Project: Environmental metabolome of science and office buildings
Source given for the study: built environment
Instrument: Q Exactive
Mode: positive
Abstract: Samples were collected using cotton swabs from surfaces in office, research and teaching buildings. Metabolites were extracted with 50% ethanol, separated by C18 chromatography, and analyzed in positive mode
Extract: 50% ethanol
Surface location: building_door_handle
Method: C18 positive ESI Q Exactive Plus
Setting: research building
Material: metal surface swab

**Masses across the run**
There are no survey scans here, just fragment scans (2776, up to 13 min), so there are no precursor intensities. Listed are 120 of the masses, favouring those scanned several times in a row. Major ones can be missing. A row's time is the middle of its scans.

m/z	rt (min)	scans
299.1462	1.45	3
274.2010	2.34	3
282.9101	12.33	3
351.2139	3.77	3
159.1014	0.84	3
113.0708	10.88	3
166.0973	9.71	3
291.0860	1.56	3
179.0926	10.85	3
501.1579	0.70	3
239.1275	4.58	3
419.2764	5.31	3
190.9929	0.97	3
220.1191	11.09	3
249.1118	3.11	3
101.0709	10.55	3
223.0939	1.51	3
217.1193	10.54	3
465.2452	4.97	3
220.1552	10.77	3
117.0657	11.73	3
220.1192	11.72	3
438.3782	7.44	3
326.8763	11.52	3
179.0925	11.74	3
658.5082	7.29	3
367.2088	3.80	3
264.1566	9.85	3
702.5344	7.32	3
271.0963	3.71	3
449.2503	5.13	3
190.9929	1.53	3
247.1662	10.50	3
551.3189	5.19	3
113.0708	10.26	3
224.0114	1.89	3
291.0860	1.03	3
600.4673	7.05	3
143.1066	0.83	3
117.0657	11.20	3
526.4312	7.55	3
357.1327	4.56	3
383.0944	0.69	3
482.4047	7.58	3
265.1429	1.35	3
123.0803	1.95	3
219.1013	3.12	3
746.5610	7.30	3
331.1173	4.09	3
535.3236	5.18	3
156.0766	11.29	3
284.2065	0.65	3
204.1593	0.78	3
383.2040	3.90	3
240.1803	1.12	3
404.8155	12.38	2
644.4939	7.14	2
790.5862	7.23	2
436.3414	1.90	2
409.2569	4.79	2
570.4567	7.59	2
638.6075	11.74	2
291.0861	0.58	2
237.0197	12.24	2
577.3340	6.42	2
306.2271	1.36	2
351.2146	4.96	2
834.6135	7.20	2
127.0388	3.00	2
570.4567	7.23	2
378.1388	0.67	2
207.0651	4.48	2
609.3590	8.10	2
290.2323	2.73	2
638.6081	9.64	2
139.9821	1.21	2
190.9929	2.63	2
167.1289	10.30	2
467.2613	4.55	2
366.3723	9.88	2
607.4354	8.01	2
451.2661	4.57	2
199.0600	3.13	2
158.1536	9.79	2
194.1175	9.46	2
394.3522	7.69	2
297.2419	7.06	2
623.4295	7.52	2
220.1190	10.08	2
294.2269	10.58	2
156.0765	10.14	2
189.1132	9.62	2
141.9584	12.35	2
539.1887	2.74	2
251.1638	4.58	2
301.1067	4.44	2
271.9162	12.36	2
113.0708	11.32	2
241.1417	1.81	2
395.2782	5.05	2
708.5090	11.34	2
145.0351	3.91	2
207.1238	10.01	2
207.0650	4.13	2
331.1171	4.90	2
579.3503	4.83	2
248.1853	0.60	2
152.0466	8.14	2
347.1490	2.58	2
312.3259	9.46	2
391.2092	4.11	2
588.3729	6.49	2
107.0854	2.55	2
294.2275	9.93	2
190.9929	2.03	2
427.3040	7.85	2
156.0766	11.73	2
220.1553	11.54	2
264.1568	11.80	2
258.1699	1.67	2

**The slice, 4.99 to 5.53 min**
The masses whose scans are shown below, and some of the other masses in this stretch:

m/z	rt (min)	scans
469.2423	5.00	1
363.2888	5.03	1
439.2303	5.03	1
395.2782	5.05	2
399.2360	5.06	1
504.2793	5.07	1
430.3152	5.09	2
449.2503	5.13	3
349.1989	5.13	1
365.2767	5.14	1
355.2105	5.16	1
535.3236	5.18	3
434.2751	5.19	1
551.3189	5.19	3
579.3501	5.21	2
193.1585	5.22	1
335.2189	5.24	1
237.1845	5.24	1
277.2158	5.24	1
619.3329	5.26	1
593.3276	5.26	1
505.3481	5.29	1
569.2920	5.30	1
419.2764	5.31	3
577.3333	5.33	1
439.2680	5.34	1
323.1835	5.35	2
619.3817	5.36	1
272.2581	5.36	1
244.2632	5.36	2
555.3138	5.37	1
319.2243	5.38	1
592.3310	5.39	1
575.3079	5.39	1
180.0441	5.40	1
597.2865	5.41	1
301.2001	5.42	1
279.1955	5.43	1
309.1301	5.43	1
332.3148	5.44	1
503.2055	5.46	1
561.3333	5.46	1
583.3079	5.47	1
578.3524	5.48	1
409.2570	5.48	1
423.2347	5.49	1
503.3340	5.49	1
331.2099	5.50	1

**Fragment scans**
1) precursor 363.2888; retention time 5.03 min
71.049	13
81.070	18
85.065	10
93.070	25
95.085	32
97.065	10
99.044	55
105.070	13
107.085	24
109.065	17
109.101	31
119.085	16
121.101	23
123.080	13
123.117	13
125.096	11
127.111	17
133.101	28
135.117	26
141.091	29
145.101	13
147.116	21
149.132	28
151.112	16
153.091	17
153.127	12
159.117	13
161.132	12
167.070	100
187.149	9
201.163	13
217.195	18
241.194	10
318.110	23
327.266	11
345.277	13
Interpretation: Best ion formula, uncertain: C23H39O3+. Estimated probability 0.77.
Peak assignments:
217.195 = C16H25+
201.163 = C15H21+
187.149 = C14H19+
167.070 = C9H11O3+
161.132 = C12H17+
159.117 = C12H15+
153.127 = C10H17O+
153.091 = C9H13O2+
151.112 = C10H15O+
149.132 = C11H17+
147.116 = C11H15+
145.101 = C11H13+
141.091 = C8H13O2+
135.117 = C10H15+
133.101 = C10H13+
127.111 = C8H15O+
125.096 = C8H13O+
123.117 = C9H15+
123.080 = C8H11O+
121.101 = C9H13+
119.085 = C9H11+
109.101 = C8H13+
109.065 = C7H9O+
107.085 = C8H11+
105.070 = C8H9+
99.044 = C5H7O2+
97.065 = C6H9O+
95.085 = C7H11+
93.070 = C7H9+
85.065 = C5H9O+
81.070 = C6H9+
71.049 = C4H7O+

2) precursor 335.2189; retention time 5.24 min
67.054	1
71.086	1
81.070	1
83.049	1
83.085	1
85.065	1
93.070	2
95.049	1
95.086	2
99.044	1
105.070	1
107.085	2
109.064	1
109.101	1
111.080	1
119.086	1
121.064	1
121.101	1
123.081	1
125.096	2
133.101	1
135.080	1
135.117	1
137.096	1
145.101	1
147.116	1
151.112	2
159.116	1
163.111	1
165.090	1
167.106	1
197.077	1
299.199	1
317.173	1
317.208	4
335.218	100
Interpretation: Composition C18H32NaO4+; not identified further. Another ion of the same compound would help confirm this. Estimated probability 0.93.
Peak assignments:
335.218 = precursor
317.208 = C18H30NaO3+ (loss of H2O)
197.077 = C8H14NaO4+
167.106 = C10H15O2+
165.090 = C10H13O2+
163.111 = C11H15O+
159.116 = C12H15+
151.112 = C10H15O+
147.116 = C11H15+
145.101 = C11H13+
137.096 = C9H13O+
135.117 = C10H15+
135.080 = C9H11O+
133.101 = C10H13+
125.096 = C8H13O+
123.081 = C8H11O+
121.101 = C9H13+
121.064 = C8H9O+
119.086 = C9H11+
111.080 = C7H11O+
109.101 = C8H13+
109.064 = C7H9O+
107.085 = C8H11+
105.070 = C8H9+
99.044 = C5H7O2+
95.086 = C7H11+
95.049 = C6H7O+
93.070 = C7H9+
85.065 = C5H9O+
83.085 = C6H11+
83.049 = C5H7O+
81.070 = C6H9+
71.086 = C5H11+
67.054 = C5H7+

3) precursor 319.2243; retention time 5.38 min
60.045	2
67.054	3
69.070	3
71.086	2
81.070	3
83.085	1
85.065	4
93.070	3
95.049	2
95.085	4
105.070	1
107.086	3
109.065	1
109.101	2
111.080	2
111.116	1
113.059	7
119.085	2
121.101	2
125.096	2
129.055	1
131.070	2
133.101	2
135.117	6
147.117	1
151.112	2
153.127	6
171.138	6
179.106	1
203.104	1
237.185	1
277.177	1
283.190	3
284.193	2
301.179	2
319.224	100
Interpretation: Best ion formula, uncertain: C18H32NaO3+. Another ion of the same compound would help confirm this. Estimated probability 0.81.
Peak assignments:
319.224 = precursor
277.177 = C15H26NaO3+ (loss of C3H6)
237.185 = C15H25O2+ (loss of C3H7NaO)
203.104 = C11H16NaO2+
179.106 = C11H15O2+
171.138 = C10H19O2+
153.127 = C10H17O+
151.112 = C10H15O+
147.117 = C11H15+
135.117 = C10H15+
133.101 = C10H13+
131.070 = C6H11O3+
129.055 = C6H9O3+
125.096 = C8H13O+
121.101 = C9H13+
119.085 = C9H11+
113.059 = C6H9O2+
111.116 = C8H15+
111.080 = C7H11O+
109.101 = C8H13+
109.065 = C7H9O+
107.086 = C8H11+
105.070 = C8H9+
95.085 = C7H11+
95.049 = C6H7O+
93.070 = C7H9+
85.065 = C5H9O+
83.085 = C6H11+
81.070 = C6H9+
71.086 = C5H11+
69.070 = C5H9+
67.054 = C5H7+

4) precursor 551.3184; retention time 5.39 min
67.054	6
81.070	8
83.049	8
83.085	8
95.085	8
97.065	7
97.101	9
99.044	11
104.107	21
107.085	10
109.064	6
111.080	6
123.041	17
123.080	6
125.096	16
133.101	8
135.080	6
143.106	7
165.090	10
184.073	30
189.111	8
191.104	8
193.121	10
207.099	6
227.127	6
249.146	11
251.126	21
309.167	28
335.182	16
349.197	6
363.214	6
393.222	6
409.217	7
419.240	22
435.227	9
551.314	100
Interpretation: Low-mass fragments fit 143.106 C8H15O2+, 135.080 C9H11O+, 133.101 C10H13+, 125.096 C8H13O+, 123.080 C8H11O+, 111.080 C7H11O+, 107.085 C8H11+, 104.107 C5H14NO+, 99.044 C5H7O2+, 97.101 C7H13+, 97.065 C6H9O+, 95.085 C7H11+, 83.085 C6H11+, 83.049 C5H7O+, 81.070 C6H9+, 67.054 C5H7+. Possible markers: 104.107 (choline).

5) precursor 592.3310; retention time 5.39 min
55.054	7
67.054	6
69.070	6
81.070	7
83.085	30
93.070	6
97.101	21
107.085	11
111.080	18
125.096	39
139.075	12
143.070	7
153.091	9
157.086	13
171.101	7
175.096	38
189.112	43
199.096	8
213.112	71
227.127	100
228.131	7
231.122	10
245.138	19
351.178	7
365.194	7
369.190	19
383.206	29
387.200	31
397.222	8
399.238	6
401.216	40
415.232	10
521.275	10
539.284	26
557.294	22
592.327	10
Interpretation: Best ion formula, uncertain: C28H50NO12+.
Peak assignments:
592.327 = precursor
557.294 = C28H45O11+ (loss of H2O + NH3)
539.284 = C28H43O10+ (loss of 2 H2O + NH3)
521.275 = C28H41O9+
415.232 = C21H35O8+
401.216 = C20H33O8+
399.238 = C21H35O7+
397.222 = C21H33O7+
387.200 = C19H31O8+
383.206 = C20H31O7+
369.190 = C19H29O7+
245.138 = C12H21O5+
231.122 = C11H19O5+
227.127 = C12H19O4+
213.112 = C11H17O4+
199.096 = C10H15O4+
189.112 = C9H17O4+
175.096 = C8H15O4+
171.101 = C9H15O3+
157.086 = C8H13O3+
153.091 = C9H13O2+
143.070 = C7H11O3+
139.075 = C8H11O2+
125.096 = C8H13O+
111.080 = C7H11O+
107.085 = C8H11+
97.101 = C7H13+
93.070 = C7H9+
83.085 = C6H11+
81.070 = C6H9+
69.070 = C5H9+
67.054 = C5H7+
55.054 = C4H7+

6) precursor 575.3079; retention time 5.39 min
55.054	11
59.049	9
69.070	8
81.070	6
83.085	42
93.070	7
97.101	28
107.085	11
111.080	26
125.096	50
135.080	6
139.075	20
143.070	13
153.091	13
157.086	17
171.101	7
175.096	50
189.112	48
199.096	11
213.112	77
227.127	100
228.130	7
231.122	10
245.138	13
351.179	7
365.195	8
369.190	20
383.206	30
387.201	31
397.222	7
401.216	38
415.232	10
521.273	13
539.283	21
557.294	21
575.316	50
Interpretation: Best ion formula, uncertain: C28H47O12+.
Peak assignments:
557.294 = C28H45O11+ (loss of H2O)
539.283 = C28H43O10+ (loss of 2 H2O)
521.273 = C28H41O9+ (loss of 3 H2O)
415.232 = C21H35O8+
401.216 = C20H33O8+
397.222 = C21H33O7+
387.201 = C19H31O8+
383.206 = C20H31O7+
369.190 = C19H29O7+
365.195 = C20H29O6+
351.179 = C19H27O6+
245.138 = C12H21O5+
231.122 = C11H19O5+
227.127 = C12H19O4+
213.112 = C11H17O4+
199.096 = C10H15O4+
189.112 = C9H17O4+
175.096 = C8H15O4+
171.101 = C9H15O3+
157.086 = C8H13O3+
153.091 = C9H13O2+
143.070 = C7H11O3+
139.075 = C8H11O2+
135.080 = C9H11O+
125.096 = C8H13O+
111.080 = C7H11O+
107.085 = C8H11+
97.101 = C7H13+
93.070 = C7H9+
83.085 = C6H11+
81.070 = C6H9+
69.070 = C5H9+
59.049 = C3H7O+
55.054 = C4H7+

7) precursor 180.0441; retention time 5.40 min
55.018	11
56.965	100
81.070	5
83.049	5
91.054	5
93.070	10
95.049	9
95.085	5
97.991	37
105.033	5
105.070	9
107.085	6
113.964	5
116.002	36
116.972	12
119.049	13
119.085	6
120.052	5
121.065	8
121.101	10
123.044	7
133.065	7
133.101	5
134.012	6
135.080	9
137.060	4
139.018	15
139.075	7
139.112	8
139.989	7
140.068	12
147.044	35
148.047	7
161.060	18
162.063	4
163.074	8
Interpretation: Low-mass fragments fit 105.070 C8H9+, 55.018 C3H3O+.

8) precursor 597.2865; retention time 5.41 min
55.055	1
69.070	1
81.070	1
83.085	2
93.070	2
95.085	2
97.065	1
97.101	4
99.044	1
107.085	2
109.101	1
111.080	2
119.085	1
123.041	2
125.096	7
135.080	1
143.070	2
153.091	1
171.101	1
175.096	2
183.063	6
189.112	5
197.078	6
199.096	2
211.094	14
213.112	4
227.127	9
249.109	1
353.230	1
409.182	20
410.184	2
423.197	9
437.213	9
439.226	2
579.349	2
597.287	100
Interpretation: Best ion formula, uncertain: C28H46NaO12+.
Peak assignments:
597.287 = precursor
437.213 = C21H34NaO8+
423.197 = C20H32NaO8+
409.182 = C19H30NaO8+
353.230 = C18H34NaO5+
249.109 = C12H18NaO4+
227.127 = C12H19O4+
213.112 = C11H17O4+
211.094 = C9H16NaO4+
199.096 = C10H15O4+
197.078 = C8H14NaO4+
189.112 = C9H17O4+
183.063 = C7H12NaO4+
175.096 = C8H15O4+
171.101 = C9H15O3+
153.091 = C9H13O2+
143.070 = C7H11O3+
135.080 = C9H11O+
125.096 = C8H13O+
123.041 = C5H8NaO2+
119.085 = C9H11+
111.080 = C7H11O+
109.101 = C8H13+
107.085 = C8H11+
99.044 = C5H7O2+
97.101 = C7H13+
97.065 = C6H9O+
95.085 = C7H11+
93.070 = C7H9+
83.085 = C6H11+
81.070 = C6H9+
69.070 = C5H9+
55.055 = C4H7+

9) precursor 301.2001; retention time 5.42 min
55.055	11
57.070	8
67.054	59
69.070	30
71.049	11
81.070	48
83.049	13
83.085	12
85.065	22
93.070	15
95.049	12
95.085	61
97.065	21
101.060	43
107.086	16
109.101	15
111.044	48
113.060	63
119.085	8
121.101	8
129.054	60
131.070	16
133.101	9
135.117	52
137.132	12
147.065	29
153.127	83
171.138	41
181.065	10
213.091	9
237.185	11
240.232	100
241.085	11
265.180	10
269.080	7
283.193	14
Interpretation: Best ion formula, uncertain: C16H29O5+. Estimated probability 0.81.
Peak assignments:
265.180 = C16H25O3+ (loss of 2 H2O)
237.185 = C15H25O2+ (loss of CH2O2 + H2O)
171.138 = C10H19O2+
153.127 = C10H17O+
147.065 = C6H11O4+
137.132 = C10H17+
135.117 = C10H15+
133.101 = C10H13+
131.070 = C6H11O3+
129.054 = C6H9O3+
121.101 = C9H13+
119.085 = C9H11+
113.060 = C6H9O2+
111.044 = C6H7O2+
109.101 = C8H13+
107.086 = C8H11+
101.060 = C5H9O2+
97.065 = C6H9O+
95.085 = C7H11+
95.049 = C6H7O+
93.070 = C7H9+
85.065 = C5H9O+
83.085 = C6H11+
83.049 = C5H7O+
81.070 = C6H9+
71.049 = C4H7O+
69.070 = C5H9+
67.054 = C5H7+
57.070 = C4H9+
55.055 = C4H7+

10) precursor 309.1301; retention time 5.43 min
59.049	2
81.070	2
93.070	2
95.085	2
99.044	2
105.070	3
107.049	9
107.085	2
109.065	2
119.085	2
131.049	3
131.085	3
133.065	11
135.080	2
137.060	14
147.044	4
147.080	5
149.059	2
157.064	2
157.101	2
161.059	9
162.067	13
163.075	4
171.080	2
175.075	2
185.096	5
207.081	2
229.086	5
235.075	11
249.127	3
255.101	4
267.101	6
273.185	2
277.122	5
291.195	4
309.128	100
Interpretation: Low-mass fragments fit 157.101 C12H13+, 137.060 C8H9O2+, 135.080 C9H11O+, 131.085 C10H11+, 119.085 C9H11+, 109.065 C7H9O+, 107.085 C8H11+, 107.049 C7H7O+, 105.070 C8H9+, 99.044 C5H7O2+, 95.085 C7H11+, 93.070 C7H9+, 81.070 C6H9+, 59.049 C3H7O+.

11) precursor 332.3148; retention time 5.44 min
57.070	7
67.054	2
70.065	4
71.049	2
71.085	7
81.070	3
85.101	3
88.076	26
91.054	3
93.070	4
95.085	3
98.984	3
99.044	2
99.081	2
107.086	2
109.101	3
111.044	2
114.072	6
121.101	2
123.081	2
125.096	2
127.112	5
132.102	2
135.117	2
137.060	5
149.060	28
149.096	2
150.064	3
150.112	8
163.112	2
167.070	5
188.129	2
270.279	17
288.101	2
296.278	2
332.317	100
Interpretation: Best ion formula, uncertain: C19H42NO3+. A better scan would help confirm this. Estimated probability 0.74.
Peak assignments:
332.317 = precursor
270.279 = C17H36NO+ (loss of C2H6O2)
150.112 = C6H16NO3+
135.117 = C10H15+
127.112 = C8H15O+
125.096 = C8H13O+
123.081 = C8H11O+
121.101 = C9H13+
109.101 = C8H13+
107.086 = C8H11+
99.081 = C6H11O+
99.044 = C5H7O2+
95.085 = C7H11+
93.070 = C7H9+
91.054 = C7H7+
85.101 = C6H13+
81.070 = C6H9+
71.085 = C5H11+
71.049 = C4H7O+
67.054 = C5H7+
57.070 = C4H9+

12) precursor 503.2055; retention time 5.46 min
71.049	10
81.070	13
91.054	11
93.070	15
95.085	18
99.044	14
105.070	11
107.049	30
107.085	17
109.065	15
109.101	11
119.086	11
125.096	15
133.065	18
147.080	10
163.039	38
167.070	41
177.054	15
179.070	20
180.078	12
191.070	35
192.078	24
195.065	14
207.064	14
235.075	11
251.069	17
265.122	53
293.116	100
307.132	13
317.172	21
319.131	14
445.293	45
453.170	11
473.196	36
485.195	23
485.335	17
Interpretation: Best ion formula, uncertain: C30H31O7+. Estimated probability 0.63.
Peak assignments:
485.195 = C30H29O6+ (loss of H2O)
473.196 = C29H29O6+ (loss of CH2O)
453.170 = C29H25O5+
307.132 = C20H19O3+
293.116 = C19H17O3+
265.122 = C18H17O2+
251.069 = C16H11O3+
235.075 = C16H11O2+
207.064 = C11H11O4+
195.065 = C10H11O4+
192.078 = C11H12O3+•
191.070 = C11H11O3+
180.078 = C10H12O3+•
179.070 = C10H11O3+
177.054 = C10H9O3+
167.070 = C9H11O3+
163.039 = C9H7O3+
147.080 = C10H11O+
133.065 = C9H9O+
125.096 = C8H13O+
119.086 = C9H11+
109.101 = C8H13+
109.065 = C7H9O+
107.085 = C8H11+
107.049 = C7H7O+
105.070 = C8H9+
99.044 = C5H7O2+
95.085 = C7H11+
93.070 = C7H9+
91.054 = C7H7+
81.070 = C6H9+
71.049 = C4H7O+

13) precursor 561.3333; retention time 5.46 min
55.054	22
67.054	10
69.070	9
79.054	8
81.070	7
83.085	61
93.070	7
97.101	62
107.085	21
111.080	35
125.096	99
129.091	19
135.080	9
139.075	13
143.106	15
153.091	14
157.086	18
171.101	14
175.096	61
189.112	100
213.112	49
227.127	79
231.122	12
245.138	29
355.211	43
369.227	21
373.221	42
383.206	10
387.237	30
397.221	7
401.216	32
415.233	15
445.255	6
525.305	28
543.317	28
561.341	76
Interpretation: Low-mass fragments fit 171.101 C9H15O3+, 157.086 C8H13O3+, 143.106 C8H15O2+, 135.080 C9H11O+, 129.091 C7H13O2+, 125.096 C8H13O+, 111.080 C7H11O+, 107.085 C8H11+, 97.101 C7H13+, 93.070 C7H9+, 83.085 C6H11+, 81.070 C6H9+, 79.054 C6H7+, 69.070 C5H9+, 67.054 C5H7+, 55.054 C4H7+.

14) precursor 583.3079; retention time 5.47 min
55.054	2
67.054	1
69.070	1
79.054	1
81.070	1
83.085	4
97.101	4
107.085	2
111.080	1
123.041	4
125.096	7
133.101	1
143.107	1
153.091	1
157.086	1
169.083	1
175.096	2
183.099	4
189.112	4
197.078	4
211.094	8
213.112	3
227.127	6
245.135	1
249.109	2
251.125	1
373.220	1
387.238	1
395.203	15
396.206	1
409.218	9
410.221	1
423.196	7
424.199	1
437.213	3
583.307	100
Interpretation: Best ion formula, uncertain: C28H48NaO11+.
Peak assignments:
583.307 = precursor
437.213 = C21H34NaO8+
409.218 = C20H34NaO7+
395.203 = C19H32NaO7+
387.238 = C20H35O7+
373.220 = C17H34NaO7+
251.125 = C12H20NaO4+
249.109 = C12H18NaO4+
245.135 = C10H22NaO5+
227.127 = C12H19O4+
213.112 = C11H17O4+
211.094 = C9H16NaO4+
197.078 = C8H14NaO4+
189.112 = C9H17O4+
183.099 = C8H16NaO3+
175.096 = C8H15O4+
169.083 = C7H14NaO3+
157.086 = C8H13O3+
153.091 = C9H13O2+
143.107 = C8H15O2+
133.101 = C10H13+
125.096 = C8H13O+
123.041 = C5H8NaO2+
111.080 = C7H11O+
107.085 = C8H11+
97.101 = C7H13+
83.085 = C6H11+
81.070 = C6H9+
79.054 = C6H7+
69.070 = C5H9+
67.054 = C5H7+
55.054 = C4H7+

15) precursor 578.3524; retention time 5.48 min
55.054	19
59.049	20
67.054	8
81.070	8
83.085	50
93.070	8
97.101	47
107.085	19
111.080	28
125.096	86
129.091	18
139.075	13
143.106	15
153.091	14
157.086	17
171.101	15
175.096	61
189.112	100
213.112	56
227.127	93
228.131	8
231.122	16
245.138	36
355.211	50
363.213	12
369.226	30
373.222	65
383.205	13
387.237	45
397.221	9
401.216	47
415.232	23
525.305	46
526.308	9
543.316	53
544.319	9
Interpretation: Best ion formula, uncertain: C28H52NO11+.
Peak assignments:
543.316 = C28H47O10+ (loss of H2O + NH3)
525.305 = C28H45O9+ (loss of 2 H2O + NH3)
415.232 = C21H35O8+
401.216 = C20H33O8+
387.237 = C20H35O7+
373.222 = C19H33O7+
369.226 = C20H33O6+
355.211 = C19H31O6+
245.138 = C12H21O5+
231.122 = C11H19O5+
227.127 = C12H19O4+
213.112 = C11H17O4+
189.112 = C9H17O4+
175.096 = C8H15O4+
171.101 = C9H15O3+
157.086 = C8H13O3+
153.091 = C9H13O2+
143.106 = C8H15O2+
139.075 = C8H11O2+
129.091 = C7H13O2+
125.096 = C8H13O+
111.080 = C7H11O+
107.085 = C8H11+
97.101 = C7H13+
93.070 = C7H9+
83.085 = C6H11+
81.070 = C6H9+
67.054 = C5H7+
59.049 = C3H7O+
55.054 = C4H7+

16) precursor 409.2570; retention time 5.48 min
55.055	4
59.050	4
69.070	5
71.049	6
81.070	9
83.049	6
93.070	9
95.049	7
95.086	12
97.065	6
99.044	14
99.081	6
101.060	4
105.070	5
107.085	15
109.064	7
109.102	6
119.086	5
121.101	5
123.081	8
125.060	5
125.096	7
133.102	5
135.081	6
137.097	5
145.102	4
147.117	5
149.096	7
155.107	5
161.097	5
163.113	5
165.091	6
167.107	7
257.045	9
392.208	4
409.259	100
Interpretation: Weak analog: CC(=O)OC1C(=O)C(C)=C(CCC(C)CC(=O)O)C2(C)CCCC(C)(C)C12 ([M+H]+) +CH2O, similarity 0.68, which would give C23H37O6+. Candidate ion formulas, none certain: C23H37O6+, score 0.39. Low-mass fragments fit 167.107 C10H15O2+, 149.096 C10H13O+, 147.117 C11H15+, 145.102 C11H13+, 135.081 C9H11O+, 125.096 C8H13O+, 123.081 C8H11O+, 121.101 C9H13+, 119.086 C9H11+, 109.102 C8H13+, 109.064 C7H9O+, 107.085 C8H11+, 105.070 C8H9+, 99.081 C6H11O+, 99.044 C5H7O2+, 97.065 C6H9O+, 95.086 C7H11+, 95.049 C6H7O+, 93.070 C7H9+, 83.049 C5H7O+, 81.070 C6H9+, 71.049 C4H7O+, 69.070 C5H9+, 59.050 C3H7O+, 55.055 C4H7+.

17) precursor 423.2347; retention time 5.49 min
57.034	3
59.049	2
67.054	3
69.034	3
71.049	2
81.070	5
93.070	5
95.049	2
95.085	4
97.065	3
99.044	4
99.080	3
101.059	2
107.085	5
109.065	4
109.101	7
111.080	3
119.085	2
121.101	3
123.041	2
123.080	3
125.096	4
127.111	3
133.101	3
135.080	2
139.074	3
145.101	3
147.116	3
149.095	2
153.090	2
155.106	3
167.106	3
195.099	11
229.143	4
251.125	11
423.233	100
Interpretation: C21H36NaO7+; most likely C21H36O7 as [M+Na]+. No structure assigned. Estimated probability 0.82.
Peak assignments:
423.233 = precursor
251.125 = C12H20NaO4+
229.143 = C12H21O4+
195.099 = C9H16NaO3+
167.106 = C10H15O2+
155.106 = C9H15O2+
153.090 = C9H13O2+
149.095 = C10H13O+
147.116 = C11H15+
145.101 = C11H13+
139.074 = C8H11O2+
135.080 = C9H11O+
133.101 = C10H13+
127.111 = C8H15O+
125.096 = C8H13O+
123.080 = C8H11O+
123.041 = C5H8NaO2+
121.101 = C9H13+
119.085 = C9H11+
111.080 = C7H11O+
109.101 = C8H13+
109.065 = C7H9O+
107.085 = C8H11+
101.059 = C5H9O2+
99.080 = C6H11O+
99.044 = C5H7O2+
97.065 = C6H9O+
95.085 = C7H11+
95.049 = C6H7O+
93.070 = C7H9+
81.070 = C6H9+
71.049 = C4H7O+
69.034 = C4H5O+
67.054 = C5H7+
59.049 = C3H7O+
57.034 = C3H5O+

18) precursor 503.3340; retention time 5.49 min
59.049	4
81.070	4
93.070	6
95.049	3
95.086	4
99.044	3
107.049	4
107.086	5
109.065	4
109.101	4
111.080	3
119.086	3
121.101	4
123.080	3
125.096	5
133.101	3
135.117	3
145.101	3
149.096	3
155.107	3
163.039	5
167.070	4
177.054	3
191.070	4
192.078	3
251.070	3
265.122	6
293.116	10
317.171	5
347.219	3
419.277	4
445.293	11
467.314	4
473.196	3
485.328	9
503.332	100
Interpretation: Losses from the precursor: 2 H2O to 467.314. Low-mass fragments fit 167.070 C9H11O3+, 155.107 C9H15O2+, 149.096 C10H13O+, 145.101 C11H13+, 135.117 C10H15+, 133.101 C10H13+, 125.096 C8H13O+, 123.080 C8H11O+, 121.101 C9H13+, 119.086 C9H11+, 111.080 C7H11O+, 109.101 C8H13+, 109.065 C7H9O+, 107.086 C8H11+, 107.049 C7H7O+, 99.044 C5H7O2+, 95.086 C7H11+, 95.049 C6H7O+, 93.070 C7H9+, 81.070 C6H9+, 59.049 C3H7O+.

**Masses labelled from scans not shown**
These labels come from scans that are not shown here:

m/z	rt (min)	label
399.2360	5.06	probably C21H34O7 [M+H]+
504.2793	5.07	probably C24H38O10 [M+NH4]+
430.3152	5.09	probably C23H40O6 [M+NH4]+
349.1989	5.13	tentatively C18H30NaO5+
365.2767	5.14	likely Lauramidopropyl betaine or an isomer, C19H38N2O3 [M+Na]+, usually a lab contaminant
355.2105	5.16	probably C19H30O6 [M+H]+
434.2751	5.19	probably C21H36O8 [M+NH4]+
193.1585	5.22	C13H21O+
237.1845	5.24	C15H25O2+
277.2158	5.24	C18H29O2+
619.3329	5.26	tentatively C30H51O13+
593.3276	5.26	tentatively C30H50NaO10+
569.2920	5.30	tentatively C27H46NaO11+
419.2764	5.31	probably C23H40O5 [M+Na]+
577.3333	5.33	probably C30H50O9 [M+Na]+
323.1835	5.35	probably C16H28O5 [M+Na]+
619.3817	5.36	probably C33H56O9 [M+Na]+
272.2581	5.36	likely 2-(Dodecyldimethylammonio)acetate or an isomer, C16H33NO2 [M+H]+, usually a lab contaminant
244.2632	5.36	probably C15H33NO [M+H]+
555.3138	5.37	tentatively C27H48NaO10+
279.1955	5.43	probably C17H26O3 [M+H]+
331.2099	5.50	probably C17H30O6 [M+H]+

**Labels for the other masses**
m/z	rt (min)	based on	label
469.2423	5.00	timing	probably [M+H-H2O]+ of the molecule that gives 504.2793 (C24H38O10)
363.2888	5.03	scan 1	tentatively C23H39O3+
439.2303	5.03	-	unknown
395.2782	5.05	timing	probably [M+H-H2O]+ of the molecule that gives 430.3152 (C23H40O6)
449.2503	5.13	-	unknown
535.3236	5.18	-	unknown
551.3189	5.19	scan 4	unknown
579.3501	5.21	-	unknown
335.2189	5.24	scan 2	probably C18H32NaO4+
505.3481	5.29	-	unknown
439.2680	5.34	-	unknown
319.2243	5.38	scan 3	tentatively C18H32NaO3+
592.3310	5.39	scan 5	tentatively C28H50NO12+
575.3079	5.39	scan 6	tentatively C28H47O12+
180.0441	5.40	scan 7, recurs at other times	unknown (perhaps background, or a peak's tail)
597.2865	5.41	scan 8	tentatively C28H46NaO12+
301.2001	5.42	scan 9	tentatively C16H29O5+
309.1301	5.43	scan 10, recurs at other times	unknown (perhaps background, or a peak's tail)
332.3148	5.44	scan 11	tentatively C19H42NO3+
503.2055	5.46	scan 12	tentatively C30H31O7+
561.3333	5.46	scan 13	unknown
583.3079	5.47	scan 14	tentatively C28H48NaO11+
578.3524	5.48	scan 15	tentatively C28H52NO11+
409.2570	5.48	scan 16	unknown
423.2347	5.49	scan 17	probably C21H36O7 [M+Na]+
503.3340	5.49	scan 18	unknown

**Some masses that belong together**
- At 5.07 min, 2 masses probably come from one molecule, C24H38O10: 504.2793 [M+NH4]+ and 469.2423 [M+H-H2O]+.
- At 5.09 min, 2 masses probably come from one molecule, C23H40O6: 430.3152 [M+NH4]+ and 395.2782 [M+H-H2O]+.